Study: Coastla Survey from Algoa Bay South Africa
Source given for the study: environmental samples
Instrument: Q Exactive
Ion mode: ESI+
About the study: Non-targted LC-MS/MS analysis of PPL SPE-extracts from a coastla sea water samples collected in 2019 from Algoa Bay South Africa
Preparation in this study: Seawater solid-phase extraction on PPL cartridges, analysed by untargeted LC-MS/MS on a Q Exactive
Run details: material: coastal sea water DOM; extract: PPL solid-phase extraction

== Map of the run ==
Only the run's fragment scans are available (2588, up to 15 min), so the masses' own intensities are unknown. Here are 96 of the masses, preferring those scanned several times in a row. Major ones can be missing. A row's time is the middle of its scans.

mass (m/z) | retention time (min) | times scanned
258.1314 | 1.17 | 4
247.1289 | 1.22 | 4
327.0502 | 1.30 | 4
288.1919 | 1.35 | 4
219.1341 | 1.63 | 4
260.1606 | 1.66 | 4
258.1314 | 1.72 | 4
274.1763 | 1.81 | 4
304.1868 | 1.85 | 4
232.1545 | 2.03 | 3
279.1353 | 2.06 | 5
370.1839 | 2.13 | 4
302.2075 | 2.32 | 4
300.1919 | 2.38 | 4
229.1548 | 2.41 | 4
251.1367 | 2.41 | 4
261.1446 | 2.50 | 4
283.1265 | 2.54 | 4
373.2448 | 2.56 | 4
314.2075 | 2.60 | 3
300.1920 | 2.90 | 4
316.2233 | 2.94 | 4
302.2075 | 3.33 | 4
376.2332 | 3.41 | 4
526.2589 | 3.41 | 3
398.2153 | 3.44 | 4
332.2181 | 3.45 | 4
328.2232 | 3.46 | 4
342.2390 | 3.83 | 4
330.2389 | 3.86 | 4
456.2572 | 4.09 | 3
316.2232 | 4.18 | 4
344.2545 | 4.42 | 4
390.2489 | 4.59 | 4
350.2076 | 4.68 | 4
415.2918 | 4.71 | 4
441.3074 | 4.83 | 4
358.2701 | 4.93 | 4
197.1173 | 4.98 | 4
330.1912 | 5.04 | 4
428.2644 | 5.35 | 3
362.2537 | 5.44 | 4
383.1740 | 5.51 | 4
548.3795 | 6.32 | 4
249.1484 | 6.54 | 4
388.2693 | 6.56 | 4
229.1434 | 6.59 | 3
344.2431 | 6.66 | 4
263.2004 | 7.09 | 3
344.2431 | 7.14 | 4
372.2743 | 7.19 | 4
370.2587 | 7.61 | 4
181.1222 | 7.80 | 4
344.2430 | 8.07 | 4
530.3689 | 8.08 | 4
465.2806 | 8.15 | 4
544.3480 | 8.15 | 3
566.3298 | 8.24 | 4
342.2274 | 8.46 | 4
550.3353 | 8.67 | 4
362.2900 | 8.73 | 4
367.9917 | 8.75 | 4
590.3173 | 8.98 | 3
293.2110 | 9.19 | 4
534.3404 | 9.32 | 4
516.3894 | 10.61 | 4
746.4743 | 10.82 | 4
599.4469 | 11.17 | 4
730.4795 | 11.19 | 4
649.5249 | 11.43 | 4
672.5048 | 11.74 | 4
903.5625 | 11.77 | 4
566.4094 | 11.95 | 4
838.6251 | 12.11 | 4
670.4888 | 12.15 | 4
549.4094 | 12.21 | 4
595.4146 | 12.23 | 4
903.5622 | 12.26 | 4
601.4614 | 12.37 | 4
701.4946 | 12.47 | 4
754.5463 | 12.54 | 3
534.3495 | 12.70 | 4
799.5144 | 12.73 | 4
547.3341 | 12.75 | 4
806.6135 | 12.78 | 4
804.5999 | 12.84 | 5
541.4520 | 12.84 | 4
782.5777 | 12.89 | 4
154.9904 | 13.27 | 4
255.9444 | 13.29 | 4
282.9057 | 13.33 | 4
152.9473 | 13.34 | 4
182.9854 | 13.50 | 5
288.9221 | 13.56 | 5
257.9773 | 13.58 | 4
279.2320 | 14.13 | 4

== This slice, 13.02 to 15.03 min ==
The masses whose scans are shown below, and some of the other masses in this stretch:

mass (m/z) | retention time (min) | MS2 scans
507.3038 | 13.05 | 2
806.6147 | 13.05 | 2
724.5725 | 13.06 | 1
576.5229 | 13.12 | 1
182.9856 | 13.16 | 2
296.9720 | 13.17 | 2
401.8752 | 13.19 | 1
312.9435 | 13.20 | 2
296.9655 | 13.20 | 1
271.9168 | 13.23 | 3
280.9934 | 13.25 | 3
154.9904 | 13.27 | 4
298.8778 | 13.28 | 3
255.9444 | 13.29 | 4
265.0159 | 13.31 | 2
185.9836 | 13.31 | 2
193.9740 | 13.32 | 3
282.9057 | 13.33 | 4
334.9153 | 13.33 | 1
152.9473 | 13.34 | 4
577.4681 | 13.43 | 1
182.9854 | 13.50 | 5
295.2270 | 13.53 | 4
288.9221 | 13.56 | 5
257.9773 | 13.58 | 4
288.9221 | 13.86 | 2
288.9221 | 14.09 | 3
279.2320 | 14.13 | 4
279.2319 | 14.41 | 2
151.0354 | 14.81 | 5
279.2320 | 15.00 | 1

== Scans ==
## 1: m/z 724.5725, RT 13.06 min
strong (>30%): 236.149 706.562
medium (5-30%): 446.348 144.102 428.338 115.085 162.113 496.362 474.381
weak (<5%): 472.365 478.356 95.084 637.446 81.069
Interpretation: Best ion formula, uncertain: C42H78NO8+.
Annotated peaks:
- 706.562: C42H76NO7+ (loss of H2O)
- 474.381: C26H52NO6+
- 472.365: C26H50NO6+
- 446.348: C24H48NO6+
- 428.338: C24H46NO5+
- 236.149: C10H22NO5+
- 162.113: C7H16NO3+

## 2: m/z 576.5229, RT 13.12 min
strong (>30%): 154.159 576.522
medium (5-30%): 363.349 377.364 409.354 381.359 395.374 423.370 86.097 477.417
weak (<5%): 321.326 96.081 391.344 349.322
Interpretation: Fragments with one fitting formula: 154.159 C10H20N+, 86.097 C5H12N+.

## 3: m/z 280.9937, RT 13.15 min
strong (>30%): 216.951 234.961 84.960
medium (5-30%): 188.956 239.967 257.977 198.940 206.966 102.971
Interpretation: Reads as inorganic or metal-containing ion.

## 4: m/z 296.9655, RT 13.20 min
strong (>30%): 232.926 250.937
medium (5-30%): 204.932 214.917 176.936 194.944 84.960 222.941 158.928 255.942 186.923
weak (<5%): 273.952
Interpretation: Reads as inorganic or metal-containing ion.

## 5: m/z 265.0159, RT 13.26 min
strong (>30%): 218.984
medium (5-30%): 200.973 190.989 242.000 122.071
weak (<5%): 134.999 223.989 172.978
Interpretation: Reads as metal adduct ion.

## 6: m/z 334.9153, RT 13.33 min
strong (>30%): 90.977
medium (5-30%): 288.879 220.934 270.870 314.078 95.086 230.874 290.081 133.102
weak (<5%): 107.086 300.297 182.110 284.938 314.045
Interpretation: Reads as inorganic or metal-containing ion.

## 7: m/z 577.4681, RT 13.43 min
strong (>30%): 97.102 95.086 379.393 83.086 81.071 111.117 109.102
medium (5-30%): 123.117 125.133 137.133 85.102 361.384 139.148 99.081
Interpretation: Likely CC(O)CCCCCCCCCCCCCCCCCCCCCC(O)CCOC1OC(CO)C(O)C(O)C1O or a close isomer (C32H64O8, [M+H]+). Likely class: Fatty Acyls.
Annotated peaks:
- 139.148: C10H19+
- 137.133: C10H17+
- 125.133: C9H17+
- 123.117: C9H15+
- 111.117: C8H15+
- 109.102: C8H13+
- 99.081: C6H11O+
- 97.102: C7H13+
- 95.086: C7H11+
- 85.102: C6H13+
- 83.086: C6H11+
- 81.071: C6H9+

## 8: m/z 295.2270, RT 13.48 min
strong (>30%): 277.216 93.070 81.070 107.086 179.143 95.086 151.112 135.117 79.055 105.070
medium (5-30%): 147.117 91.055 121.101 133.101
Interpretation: Likely formula C18H30O3 ([M+H]+, ion C18H31O3+). Likely class: Fatty Acyls.
Annotated peaks:
- 277.216: C18H29O2+ (loss of H2O)
- 179.143: C12H19O+
- 151.112: C10H15O+
- 147.117: C11H15+
- 135.117: C10H15+
- 133.101: C10H13+
- 121.101: C9H13+
- 107.086: C8H11+
- 105.070: C8H9+
- 95.086: C7H11+
- 93.070: C7H9+
- 91.055: C7H7+
- 81.070: C6H9+
- 79.055: C6H7+

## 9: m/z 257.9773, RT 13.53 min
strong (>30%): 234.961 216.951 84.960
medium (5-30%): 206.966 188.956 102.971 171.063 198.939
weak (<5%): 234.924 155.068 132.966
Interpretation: Reads as inorganic or metal-containing ion.

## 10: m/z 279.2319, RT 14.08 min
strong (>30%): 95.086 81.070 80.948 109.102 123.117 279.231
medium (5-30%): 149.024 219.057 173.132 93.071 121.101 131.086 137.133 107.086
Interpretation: Likely the lipid FA 18:3 (C18H30O2, [M+H]+).
Annotated peaks:
- 279.231: precursor
- 137.133: C10H17+
- 131.086: C10H11+
- 123.117: C9H15+
- 121.101: C9H13+
- 109.102: C8H13+
- 107.086: C8H11+
- 95.086: C7H11+
- 93.071: C7H9+
- 81.070: C6H9+

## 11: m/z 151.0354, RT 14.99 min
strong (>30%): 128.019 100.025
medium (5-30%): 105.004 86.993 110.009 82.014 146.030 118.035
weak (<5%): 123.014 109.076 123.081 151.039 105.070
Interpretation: Likely magnesium adduct ion: MgC5H7N2O2+.

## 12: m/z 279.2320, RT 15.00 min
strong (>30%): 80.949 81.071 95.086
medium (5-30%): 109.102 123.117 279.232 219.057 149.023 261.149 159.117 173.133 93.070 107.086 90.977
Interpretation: The ion is C18H31O2+.

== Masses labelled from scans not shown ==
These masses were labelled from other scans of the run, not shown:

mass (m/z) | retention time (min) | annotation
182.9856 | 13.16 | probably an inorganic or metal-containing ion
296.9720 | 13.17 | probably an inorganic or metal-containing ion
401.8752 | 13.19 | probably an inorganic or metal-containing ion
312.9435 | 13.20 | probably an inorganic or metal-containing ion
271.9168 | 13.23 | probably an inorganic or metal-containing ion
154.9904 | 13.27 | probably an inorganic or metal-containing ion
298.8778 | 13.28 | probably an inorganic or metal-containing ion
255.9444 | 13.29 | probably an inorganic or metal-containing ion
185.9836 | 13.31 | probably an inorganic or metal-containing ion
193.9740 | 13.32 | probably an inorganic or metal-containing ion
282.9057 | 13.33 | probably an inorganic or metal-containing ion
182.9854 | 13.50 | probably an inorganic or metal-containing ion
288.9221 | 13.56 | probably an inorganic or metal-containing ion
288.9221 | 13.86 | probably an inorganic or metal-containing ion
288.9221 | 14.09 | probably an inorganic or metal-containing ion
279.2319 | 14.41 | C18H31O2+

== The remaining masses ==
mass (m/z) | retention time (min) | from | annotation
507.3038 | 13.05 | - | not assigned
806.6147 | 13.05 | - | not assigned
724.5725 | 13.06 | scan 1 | tentatively C42H78NO8+
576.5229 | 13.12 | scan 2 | not assigned
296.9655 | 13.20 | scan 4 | probably an inorganic or metal-containing ion
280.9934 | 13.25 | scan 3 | probably an inorganic or metal-containing ion
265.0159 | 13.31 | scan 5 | probably a metal adduct ion
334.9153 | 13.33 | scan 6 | probably an inorganic or metal-containing ion
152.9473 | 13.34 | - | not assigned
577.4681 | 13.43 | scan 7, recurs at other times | likely CC(O)CCCCCCCCCCCCCCCCCCCCCC(O)CCOC1OC(CO)C(O)C(O)C1O or an isomer, C32H64O8 [M+H]+ (perhaps background, or a peak's tail)
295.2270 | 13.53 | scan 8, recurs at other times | probably C18H30O3 [M+H]+ (perhaps background, or a peak's tail)
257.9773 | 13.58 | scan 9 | probably an inorganic or metal-containing ion
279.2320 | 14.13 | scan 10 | likely FA 18:3, C18H30O2 [M+H]+
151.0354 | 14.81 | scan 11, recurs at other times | probably a magnesium adduct ion (perhaps background, or a peak's tail)
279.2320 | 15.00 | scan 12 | probably C18H31O2+